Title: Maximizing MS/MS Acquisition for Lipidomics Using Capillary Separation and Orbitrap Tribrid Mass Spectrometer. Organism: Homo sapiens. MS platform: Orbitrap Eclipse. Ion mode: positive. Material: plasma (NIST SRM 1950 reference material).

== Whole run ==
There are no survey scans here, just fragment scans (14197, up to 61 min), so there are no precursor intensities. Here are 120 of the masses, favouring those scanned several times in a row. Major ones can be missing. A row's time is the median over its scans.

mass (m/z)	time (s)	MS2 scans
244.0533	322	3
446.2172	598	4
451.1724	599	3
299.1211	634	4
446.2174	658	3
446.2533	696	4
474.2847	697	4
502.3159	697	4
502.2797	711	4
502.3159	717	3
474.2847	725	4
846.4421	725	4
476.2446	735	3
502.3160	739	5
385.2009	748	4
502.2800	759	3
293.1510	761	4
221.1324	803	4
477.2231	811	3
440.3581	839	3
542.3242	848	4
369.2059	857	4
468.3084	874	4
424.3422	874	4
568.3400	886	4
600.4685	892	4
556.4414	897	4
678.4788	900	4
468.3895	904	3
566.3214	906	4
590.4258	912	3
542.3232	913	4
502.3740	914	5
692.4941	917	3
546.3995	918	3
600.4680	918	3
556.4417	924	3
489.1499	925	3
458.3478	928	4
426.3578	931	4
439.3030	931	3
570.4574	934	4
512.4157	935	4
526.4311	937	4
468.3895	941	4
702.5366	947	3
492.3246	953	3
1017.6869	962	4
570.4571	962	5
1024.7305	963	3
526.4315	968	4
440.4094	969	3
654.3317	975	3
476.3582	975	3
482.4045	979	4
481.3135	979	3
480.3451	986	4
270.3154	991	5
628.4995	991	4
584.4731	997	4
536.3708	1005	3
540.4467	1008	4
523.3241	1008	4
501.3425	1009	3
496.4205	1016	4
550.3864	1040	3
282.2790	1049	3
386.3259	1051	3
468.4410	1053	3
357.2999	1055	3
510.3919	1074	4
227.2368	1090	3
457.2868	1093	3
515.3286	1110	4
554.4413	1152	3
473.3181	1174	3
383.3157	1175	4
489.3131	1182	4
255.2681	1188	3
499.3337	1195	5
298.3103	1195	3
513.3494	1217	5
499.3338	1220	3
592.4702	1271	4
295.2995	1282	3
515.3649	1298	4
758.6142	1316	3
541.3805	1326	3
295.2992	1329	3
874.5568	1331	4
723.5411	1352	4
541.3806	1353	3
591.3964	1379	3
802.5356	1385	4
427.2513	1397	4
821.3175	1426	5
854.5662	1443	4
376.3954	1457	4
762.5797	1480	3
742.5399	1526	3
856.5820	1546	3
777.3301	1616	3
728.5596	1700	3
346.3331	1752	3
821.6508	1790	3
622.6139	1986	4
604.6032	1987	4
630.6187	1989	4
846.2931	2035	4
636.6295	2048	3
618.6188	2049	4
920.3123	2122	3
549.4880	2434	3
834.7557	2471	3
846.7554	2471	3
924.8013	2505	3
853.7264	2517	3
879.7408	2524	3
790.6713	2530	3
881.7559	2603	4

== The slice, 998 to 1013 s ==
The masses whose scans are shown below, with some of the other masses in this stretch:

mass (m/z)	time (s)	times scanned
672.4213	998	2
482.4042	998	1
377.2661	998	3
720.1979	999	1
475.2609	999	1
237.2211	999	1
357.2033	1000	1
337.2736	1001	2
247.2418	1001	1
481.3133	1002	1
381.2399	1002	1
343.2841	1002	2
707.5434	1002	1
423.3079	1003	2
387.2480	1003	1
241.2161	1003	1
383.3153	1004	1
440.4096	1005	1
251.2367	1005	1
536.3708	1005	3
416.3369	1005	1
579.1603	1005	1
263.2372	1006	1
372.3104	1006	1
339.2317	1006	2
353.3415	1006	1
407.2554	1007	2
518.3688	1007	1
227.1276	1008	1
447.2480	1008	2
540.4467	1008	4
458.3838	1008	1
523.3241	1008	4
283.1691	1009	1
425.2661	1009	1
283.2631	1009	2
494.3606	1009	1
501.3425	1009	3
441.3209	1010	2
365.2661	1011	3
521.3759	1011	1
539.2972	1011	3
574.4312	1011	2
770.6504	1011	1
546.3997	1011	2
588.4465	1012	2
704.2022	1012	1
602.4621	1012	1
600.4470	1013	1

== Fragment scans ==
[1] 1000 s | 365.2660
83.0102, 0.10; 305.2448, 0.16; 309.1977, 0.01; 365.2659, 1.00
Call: [M+Na]+ of C20H38O4; a weak lead is 9-acetyloxyoctadecanoic acid, CCCCCCCCCC(CCCCCCCC(=O)O)OC(C)=O or something close to it. Likely class: Fatty Acyls.
Ranked candidates for C20H38O4 [M+Na]+:
9-acetyloxyoctadecanoic acid, CCCCCCCCCC(CCCCCCCC(=O)O)OC(C)=O, p=11%
10-acetyloxyoctadecanoic acid, CCCCCCCCC(CCCCCCCCC(=O)O)OC(C)=O, p=10%
8-acetyloxyoctadecanoic acid, CCCCCCCCCCC(CCCCCCC(=O)O)OC(C)=O, p=8%
12-acetyloxyoctadecanoic acid, CCCCCCC(CCCCCCCCCCC(=O)O)OC(C)=O, p=3%
7-acetyloxyoctadecanoic acid, CCCCCCCCCCCC(CCCCCC(=O)O)OC(C)=O, p=3%
none of these, p=65%
Annotated peaks:
365.2659 = C20H38NaO4+ precursor
305.2448 = C18H34NaO2+ loss of C2H4O2
83.0102 = C2H4NaO2+

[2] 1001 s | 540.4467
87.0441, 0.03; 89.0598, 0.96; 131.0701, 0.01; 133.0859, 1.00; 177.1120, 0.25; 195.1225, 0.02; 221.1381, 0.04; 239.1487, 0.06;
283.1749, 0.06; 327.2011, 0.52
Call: [M+NH4]+ of C28H58O8; a weak lead is CCCCCCCCCCCCCCOCCOCCOCCOCCOCCOCCOCCO or something close to it.
Annotated peaks:
327.2011 = C14H31O8+
283.1749 = C12H27O7+
239.1487 = C10H23O6+

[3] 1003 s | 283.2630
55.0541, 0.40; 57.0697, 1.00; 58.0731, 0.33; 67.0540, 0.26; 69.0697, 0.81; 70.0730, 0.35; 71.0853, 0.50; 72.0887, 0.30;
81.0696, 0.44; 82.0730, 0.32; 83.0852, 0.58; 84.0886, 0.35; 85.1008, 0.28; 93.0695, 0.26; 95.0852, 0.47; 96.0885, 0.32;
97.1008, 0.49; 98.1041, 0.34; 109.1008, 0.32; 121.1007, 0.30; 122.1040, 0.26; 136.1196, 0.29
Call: The ion is C18H35O2+.
Annotated peaks:
121.1007 = C9H13+
109.1008 = C8H13+
97.1008 = C7H13+
95.0852 = C7H11+
93.0695 = C7H9+
85.1008 = C6H13+
83.0852 = C6H11+
81.0696 = C6H9+
71.0853 = C5H11+
69.0697 = C5H9+
67.0540 = C5H7+
57.0697 = C4H9+
55.0541 = C4H7+

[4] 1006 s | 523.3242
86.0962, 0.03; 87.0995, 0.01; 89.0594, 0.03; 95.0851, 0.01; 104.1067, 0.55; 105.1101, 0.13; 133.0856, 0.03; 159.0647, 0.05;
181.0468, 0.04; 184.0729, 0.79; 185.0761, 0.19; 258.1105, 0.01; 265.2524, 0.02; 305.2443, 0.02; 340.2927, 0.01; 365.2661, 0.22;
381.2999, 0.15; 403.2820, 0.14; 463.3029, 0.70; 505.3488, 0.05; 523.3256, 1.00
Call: Mass differences fit C2H4O2 to 463.3029. Fragments with one fitting formula: 159.0647 C7H11O4+, 104.1067 C5H14NO+. Commonly read as 104.1067 (choline), though other structures fit.

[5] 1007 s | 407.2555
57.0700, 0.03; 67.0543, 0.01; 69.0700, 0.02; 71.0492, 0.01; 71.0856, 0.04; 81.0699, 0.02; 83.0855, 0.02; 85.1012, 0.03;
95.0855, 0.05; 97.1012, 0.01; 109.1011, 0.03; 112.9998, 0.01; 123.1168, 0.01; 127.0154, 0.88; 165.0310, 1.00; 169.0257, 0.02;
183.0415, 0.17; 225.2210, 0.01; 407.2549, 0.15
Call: The ion is C20H40O6P+. Another ion of the same compound would help confirm this.
Annotated peaks:
407.2549 = C20H40O6P+ precursor
183.0415 = C5H12O5P+
165.0310 = C5H10O4P+
127.0154 = C2H8O4P+
95.0855 = C7H11+

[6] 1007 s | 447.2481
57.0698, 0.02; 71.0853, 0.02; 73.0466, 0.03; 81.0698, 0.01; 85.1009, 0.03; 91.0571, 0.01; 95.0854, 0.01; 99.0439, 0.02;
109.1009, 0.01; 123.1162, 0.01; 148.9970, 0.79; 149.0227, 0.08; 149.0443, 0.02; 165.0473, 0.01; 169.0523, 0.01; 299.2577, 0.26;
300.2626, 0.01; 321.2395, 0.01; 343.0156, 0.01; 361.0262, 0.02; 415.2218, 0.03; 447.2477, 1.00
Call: Ion formula probably C20H41NaO7P+. Likely class: Glycerophospholipids.
Ranked candidates for C20H41O7P [M+Na]+:
CCC(C)CCCCCCCCCCC(=O)OCC(O)COP(=O)(OC)OC, p=10%
COP(=O)(OC)OCC(O)COC(=O)CCCCCCCCCCCC(C)C, p=5%
none of these, p=85%
Annotated peaks:
447.2477 = C20H41NaO7P+ precursor
299.2577 = C18H35O3+
149.0227 = C8H5O3+
148.9970 = C2H7NaO4P+
85.1009 = C6H13+

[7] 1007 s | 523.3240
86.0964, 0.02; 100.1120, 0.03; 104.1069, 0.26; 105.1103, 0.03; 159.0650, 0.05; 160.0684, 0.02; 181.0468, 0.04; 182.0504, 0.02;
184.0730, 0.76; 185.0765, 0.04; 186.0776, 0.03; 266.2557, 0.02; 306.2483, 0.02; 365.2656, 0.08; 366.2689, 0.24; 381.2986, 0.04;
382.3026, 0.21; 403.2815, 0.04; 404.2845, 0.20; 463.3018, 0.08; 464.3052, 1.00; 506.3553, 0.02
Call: Mass differences fit C2H8NO4P to 382.3026. Fragments with one fitting formula: 104.1069 C5H14NO+. Commonly read as 104.1069 (choline), though other structures fit.

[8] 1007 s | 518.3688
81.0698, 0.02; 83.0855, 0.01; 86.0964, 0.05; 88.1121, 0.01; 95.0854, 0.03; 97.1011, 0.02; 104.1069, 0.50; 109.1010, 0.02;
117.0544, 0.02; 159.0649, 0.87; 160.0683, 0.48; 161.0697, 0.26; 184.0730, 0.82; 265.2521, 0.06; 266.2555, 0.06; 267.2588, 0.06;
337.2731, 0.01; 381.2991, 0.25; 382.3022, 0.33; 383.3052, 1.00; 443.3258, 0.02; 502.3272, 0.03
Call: Fragments with one fitting formula: 159.0649 C7H11O4+, 104.1069 C5H14NO+. Commonly read as 104.1069 (choline), though other structures fit.

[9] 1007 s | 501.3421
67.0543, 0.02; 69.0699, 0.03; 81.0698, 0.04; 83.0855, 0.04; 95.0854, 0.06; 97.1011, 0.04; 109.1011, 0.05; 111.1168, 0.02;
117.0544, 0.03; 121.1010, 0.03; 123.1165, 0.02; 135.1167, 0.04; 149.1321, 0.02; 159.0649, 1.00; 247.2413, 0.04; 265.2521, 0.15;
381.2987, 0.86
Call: The ion is C27H49O8+.
Annotated peaks:
381.2987 = C23H41O4+
265.2521 = C18H33O+
159.0649 = C7H11O4+
109.1011 = C8H13+
97.1011 = C7H13+
95.0854 = C7H11+

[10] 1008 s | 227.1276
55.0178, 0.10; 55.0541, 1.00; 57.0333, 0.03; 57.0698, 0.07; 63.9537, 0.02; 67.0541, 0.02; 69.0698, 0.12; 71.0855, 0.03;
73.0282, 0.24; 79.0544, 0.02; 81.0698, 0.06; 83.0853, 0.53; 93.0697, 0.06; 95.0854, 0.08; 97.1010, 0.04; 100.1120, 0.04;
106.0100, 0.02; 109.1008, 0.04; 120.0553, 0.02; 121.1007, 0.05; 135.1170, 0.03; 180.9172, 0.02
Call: Ion C12H19O4+, likely [M+H]+ of C12H18O4; structure open.
Ranked candidates for C12H18O4 [M+H]+:
1,6-Bis(acryloyloxy)hexane, C=CC(=O)OCCCCCCOC(=O)C=C, p=47%
(3-methyl-5-prop-2-enoyloxypentyl) prop-2-enoate, C=CC(=O)OCCC(C)CCOC(=O)C=C, p=7%
2-prop-2-enoyloxyhexyl prop-2-enoate, C=CC(=O)OCC(CCCC)OC(=O)C=C, p=4%
5-prop-2-enoyloxyhexyl prop-2-enoate, C=CC(=O)OCCCCC(C)OC(=O)C=C, p=4%
none of these, p=38%
Annotated peaks:
121.1007 = C9H13+
95.0854 = C7H11+
93.0697 = C7H9+
83.0853 = C6H11+
81.0698 = C6H9+
73.0282 = C3H5O2+
69.0698 = C5H9+
57.0698 = C4H9+
55.0541 = C4H7+
55.0178 = C3H3O+

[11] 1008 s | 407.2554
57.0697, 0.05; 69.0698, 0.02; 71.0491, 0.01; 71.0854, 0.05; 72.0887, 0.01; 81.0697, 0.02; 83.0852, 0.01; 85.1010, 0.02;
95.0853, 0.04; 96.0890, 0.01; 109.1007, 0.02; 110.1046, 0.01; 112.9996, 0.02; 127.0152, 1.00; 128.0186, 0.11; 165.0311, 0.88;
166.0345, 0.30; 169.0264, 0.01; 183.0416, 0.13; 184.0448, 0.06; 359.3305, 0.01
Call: The ion is C20H40O6P+. Another ion of the same compound would help confirm this.
Annotated peaks:
183.0416 = C5H12O5P+
165.0311 = C5H10O4P+
127.0152 = C2H8O4P+
95.0853 = C7H11+
71.0854 = C5H11+
57.0697 = C4H9+

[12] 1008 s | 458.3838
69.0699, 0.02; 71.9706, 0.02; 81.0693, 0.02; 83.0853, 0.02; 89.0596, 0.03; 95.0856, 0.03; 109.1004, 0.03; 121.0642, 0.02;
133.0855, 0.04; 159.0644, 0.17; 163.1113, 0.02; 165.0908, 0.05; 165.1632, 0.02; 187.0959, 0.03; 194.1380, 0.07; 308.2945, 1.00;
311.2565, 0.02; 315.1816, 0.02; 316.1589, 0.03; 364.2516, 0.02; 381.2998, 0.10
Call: The ion is C26H52NO5+. Likely class: Carboxylic acids and derivatives.
Annotated peaks:
381.2998 = C23H41O4+
308.2945 = C20H38NO+
194.1380 = C8H20NO4+
165.0908 = C10H13O2+
159.0644 = C7H11O4+

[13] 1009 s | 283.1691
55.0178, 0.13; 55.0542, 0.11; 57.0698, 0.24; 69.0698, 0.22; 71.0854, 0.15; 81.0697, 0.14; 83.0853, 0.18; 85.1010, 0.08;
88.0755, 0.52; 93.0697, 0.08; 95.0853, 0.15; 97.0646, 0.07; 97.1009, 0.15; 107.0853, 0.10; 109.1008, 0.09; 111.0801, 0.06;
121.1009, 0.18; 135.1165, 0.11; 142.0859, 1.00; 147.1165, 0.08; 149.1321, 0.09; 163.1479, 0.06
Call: The ion at 142.0859 would be the monomer if this is a proton-bound dimer. Fragments with one fitting formula: 163.1479 C12H19+, 149.1321 C11H17+, 147.1165 C11H15+, 135.1165 C10H15+, 121.1009 C9H13+, 111.0801 C7H11O+, 109.1008 C8H13+, 107.0853 C8H11+, 97.1009 C7H13+, 97.0646 C6H9O+, 95.0853 C7H11+, 93.0697 C7H9+, 88.0755 C4H10NO+, 85.1010 C6H13+, 83.0853 C6H11+, 81.0697 C6H9+, 71.0854 C5H11+, 69.0698 C5H9+, 57.0698 C4H9+, 55.0542 C4H7+, 55.0178 C3H3O+.

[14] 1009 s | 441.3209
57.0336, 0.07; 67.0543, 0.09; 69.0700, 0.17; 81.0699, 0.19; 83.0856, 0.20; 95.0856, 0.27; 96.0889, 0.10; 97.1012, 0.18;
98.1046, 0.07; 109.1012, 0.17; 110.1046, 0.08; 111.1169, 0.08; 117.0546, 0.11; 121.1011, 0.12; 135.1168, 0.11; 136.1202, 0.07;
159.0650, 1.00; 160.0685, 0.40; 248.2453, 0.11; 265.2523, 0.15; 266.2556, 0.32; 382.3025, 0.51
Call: Ion C25H45O6+, likely [M+H]+ of C25H44O6; structure open. Likely class: Glycerolipids.
Annotated peaks:
265.2523 = C18H33O+
159.0650 = C7H11O4+
135.1168 = C10H15+
121.1011 = C9H13+
117.0546 = C5H9O3+
111.1169 = C8H15+
109.1012 = C8H13+
97.1012 = C7H13+
95.0856 = C7H11+
83.0856 = C6H11+
81.0699 = C6H9+
69.0700 = C5H9+
67.0543 = C5H7+
57.0336 = C3H5O+

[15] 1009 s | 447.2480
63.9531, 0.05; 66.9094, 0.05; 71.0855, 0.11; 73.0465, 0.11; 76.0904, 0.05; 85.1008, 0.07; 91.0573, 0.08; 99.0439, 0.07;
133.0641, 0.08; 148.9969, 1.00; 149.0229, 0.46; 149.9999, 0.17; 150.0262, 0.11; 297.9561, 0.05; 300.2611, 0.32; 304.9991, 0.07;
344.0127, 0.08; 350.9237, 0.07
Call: Ion formula probably C20H41NaO7P+.
Annotated peaks:
149.0229 = C8H5O3+
148.9969 = C2H7NaO4P+
133.0641 = C9H9O+
99.0439 = C5H7O2+
85.1008 = C6H13+
71.0855 = C5H11+

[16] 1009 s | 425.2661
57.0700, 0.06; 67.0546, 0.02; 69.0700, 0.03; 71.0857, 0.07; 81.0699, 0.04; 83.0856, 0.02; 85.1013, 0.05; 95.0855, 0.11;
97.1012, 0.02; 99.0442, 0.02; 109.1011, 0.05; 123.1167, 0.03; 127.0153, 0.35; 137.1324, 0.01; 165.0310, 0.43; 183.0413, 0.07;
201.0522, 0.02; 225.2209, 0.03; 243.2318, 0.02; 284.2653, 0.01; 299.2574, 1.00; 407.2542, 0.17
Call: Ion C20H42O7P+, likely [M+H]+ of C20H41O7P; structure open. Likely class: Glycerophospholipids.
Ranked candidates for C20H41O7P [M+H]+:
CCCCCCCCCCCCCCC(=O)OCC(O)COP(=O)(OC)OC (in silico), p=14%
CCC(C)CCCCCCCCCCC(=O)OCC(O)COP(=O)(OC)OC, p=11%
COP(=O)(OC)OCC(O)COC(=O)CCCCCCCCCCCC(C)C, p=5%
none of these, p=70%
Annotated peaks:
407.2542 = C20H40O6P+ loss of H2O
299.2574 = C18H35O3+
183.0413 = C5H12O5P+
165.0310 = C5H10O4P+
127.0153 = C2H8O4P+
109.1011 = C8H13+
95.0855 = C7H11+
85.1013 = C6H13+
81.0699 = C6H9+
71.0857 = C5H11+
57.0700 = C4H9+

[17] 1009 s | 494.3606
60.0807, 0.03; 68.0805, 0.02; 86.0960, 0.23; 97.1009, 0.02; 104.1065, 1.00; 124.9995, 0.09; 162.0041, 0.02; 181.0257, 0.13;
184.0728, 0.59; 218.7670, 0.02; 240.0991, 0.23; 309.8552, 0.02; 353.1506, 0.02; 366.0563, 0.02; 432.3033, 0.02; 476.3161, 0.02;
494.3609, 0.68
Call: Ion C25H53NO6P+, likely [M+H]+ of C25H52NO6P; structure open. Likely class: Glycerophospholipids.
Annotated peaks:
494.3609 = C25H53NO6P+ precursor
240.0991 = C8H19NO5P+
184.0728 = C5H15NO4P+
181.0257 = C5H10O5P+
124.9995 = C2H6O4P+
104.1065 = C5H14NO+
86.0960 = C5H12N+

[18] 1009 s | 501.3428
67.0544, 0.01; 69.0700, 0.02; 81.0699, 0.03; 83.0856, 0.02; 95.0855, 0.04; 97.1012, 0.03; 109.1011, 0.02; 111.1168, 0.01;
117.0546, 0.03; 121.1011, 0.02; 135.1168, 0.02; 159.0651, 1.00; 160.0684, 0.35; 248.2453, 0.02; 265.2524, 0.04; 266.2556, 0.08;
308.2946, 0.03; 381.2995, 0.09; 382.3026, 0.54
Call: Ion C27H49O8+, likely [M+H]+ of C27H48O8; structure open.
Annotated peaks:
381.2995 = C23H41O4+
159.0651 = C7H11O4+

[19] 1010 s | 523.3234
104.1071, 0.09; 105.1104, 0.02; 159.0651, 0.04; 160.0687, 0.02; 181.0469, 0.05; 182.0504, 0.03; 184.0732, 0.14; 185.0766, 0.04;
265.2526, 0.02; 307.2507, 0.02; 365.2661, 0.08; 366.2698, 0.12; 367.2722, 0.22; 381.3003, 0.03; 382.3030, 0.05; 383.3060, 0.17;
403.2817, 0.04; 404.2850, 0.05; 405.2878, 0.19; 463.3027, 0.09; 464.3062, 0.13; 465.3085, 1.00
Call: Elutes with scan 18, and together they fit one molecule, C27H48O8, as [M+H]+ there and [M+Na]+ here. That would make the ion C27H48NaO8+.

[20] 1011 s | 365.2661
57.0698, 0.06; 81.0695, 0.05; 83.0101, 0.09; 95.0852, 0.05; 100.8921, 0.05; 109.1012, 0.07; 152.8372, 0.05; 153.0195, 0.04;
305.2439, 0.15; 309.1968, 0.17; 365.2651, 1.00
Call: The ion is C20H38NaO4+. This scan alone may not settle the call.
Annotated peaks:
365.2651 = C20H38NaO4+ precursor
305.2439 = C18H34NaO2+ loss of C2H4O2
109.1012 = C8H13+
95.0852 = C7H11+
83.0101 = C2H4NaO2+
81.0695 = C6H9+
57.0698 = C4H9+

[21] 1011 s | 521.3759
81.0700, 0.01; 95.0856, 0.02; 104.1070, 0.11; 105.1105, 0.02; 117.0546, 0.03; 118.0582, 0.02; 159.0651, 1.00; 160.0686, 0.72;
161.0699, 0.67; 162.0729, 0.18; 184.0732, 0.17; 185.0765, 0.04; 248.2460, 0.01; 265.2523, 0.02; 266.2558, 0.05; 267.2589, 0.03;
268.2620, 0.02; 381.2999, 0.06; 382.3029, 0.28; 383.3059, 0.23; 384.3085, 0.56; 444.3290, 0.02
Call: Fragments with one fitting formula: 159.0651 C7H11O4+, 104.1070 C5H14NO+.

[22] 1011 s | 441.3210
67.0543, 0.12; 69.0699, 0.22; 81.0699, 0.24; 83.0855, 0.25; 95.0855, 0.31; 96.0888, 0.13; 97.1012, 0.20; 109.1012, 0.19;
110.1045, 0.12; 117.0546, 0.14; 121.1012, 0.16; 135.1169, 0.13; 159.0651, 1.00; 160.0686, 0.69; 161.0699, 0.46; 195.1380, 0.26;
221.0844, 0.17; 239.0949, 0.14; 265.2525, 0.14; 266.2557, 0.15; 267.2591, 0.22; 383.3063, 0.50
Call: Ion C25H45O6+, likely [M+H]+ of C25H44O6; structure open.
Annotated peaks:
265.2525 = C18H33O+
195.1380 = C12H19O2+
159.0651 = C7H11O4+
135.1169 = C10H15+
121.1012 = C9H13+
117.0546 = C5H9O3+
109.1012 = C8H13+
97.1012 = C7H13+
95.0855 = C7H11+
83.0855 = C6H11+
81.0699 = C6H9+
69.0699 = C5H9+
67.0543 = C5H7+

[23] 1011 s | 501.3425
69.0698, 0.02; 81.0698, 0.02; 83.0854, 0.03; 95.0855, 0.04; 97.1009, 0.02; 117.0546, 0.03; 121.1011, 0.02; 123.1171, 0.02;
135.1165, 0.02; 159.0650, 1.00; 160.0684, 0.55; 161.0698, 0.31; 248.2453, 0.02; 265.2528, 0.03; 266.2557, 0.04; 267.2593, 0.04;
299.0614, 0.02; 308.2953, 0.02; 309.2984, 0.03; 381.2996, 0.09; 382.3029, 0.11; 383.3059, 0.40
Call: [M+H]+ of C27H48O8; a weak lead is CCCCCCCC(CCCCCCCCCC(=O)OCC(COC(C)=O)OC(C)=O)OC(C)=O or something close to it. Some main peaks are unassigned, so the spectrum may be mixed.

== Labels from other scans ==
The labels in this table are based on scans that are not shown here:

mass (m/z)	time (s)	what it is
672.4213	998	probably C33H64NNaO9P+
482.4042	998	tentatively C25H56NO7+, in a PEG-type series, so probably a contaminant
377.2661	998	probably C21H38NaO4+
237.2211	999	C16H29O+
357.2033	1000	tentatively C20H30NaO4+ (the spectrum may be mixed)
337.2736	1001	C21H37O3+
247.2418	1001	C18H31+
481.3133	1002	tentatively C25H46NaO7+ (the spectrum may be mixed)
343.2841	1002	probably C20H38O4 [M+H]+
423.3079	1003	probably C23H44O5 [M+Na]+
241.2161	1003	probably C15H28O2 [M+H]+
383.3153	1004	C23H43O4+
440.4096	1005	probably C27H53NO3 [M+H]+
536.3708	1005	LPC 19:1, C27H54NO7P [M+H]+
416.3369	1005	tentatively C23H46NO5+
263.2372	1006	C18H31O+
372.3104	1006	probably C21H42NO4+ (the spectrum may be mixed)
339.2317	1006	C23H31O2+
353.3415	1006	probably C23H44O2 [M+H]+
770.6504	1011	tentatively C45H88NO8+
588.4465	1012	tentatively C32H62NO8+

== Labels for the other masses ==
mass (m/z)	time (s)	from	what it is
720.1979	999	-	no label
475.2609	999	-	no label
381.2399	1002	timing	probably [M+K]+ of the molecule that gives 343.2841 (C20H38O4)
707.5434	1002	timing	probably [2M+Na]+ of the molecule that gives 343.2841 (C20H38O4)
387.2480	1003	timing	probably [M+2Na-H]+ of the molecule that gives 343.2841 (C20H38O4)
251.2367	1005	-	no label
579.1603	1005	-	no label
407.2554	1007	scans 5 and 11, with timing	probably [M+H-H2O]+ of the molecule that gives 425.2661 (C20H41O7P)
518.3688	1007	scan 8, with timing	probably [M+NH4]+ of the molecule that gives 501.3425 (C27H48O8)
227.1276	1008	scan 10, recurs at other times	probably C12H18O4 [M+H]+ (perhaps background, or a peak's tail)
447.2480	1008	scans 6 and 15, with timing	probably [M+Na]+ of the molecule that gives 425.2661 (C20H41O7P)
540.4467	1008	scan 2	tentatively CCCCCCCCCCCCCCOCCOCCOCCOCCOCCOCCOCCO or an isomer, C28H58O8 [M+NH4]+, usually a lab contaminant
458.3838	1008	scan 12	C26H52NO5+
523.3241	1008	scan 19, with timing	probably [M+Na]+ of the molecule that gives 501.3425 (C27H48O8)
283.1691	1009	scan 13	no label
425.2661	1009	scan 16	probably C20H41O7P [M+H]+
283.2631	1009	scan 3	C18H35O2+
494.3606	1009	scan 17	probably C25H52NO6P [M+H]+
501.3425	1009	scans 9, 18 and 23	tentatively CCCCCCCC(CCCCCCCCCC(=O)OCC(COC(C)=O)OC(C)=O)OC(C)=O or an isomer, C27H48O8 [M+H]+ (the spectrum may be mixed)
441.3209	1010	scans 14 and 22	probably C25H44O6 [M+H]+
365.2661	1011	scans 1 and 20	tentatively 9-acetyloxyoctadecanoic acid or an isomer, C20H38O4 [M+Na]+
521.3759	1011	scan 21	no label
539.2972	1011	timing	probably [M+K]+ of the molecule that gives 501.3425 (C27H48O8)
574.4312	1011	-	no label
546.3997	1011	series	likely an ethoxylated polymer, in a series with steps of C2H4O
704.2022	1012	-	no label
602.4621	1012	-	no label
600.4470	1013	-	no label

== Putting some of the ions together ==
- At 1002 s, 4 masses probably come from one molecule, C20H38O4: 343.2841 [M+H]+, 381.2399 [M+K]+, 387.2480 [M+2Na-H]+ and 707.5434 [2M+Na]+.
- At 1009 s, 3 masses probably come from one molecule, C20H41O7P: 425.2661 [M+H]+, 447.2480 [M+Na]+ and 407.2554 [M+H-H2O]+.
- At 1009 s, 4 masses probably come from one molecule, tentatively CCCCCCCC(CCCCCCCCCC(=O)OCC(COC(C)=O)OC(C)=O)OC(C)=O or an isomer (C27H48O8): 501.3425 [M+H]+, 523.3241 [M+Na]+, 518.3688 [M+NH4]+ and 539.2972 [M+K]+.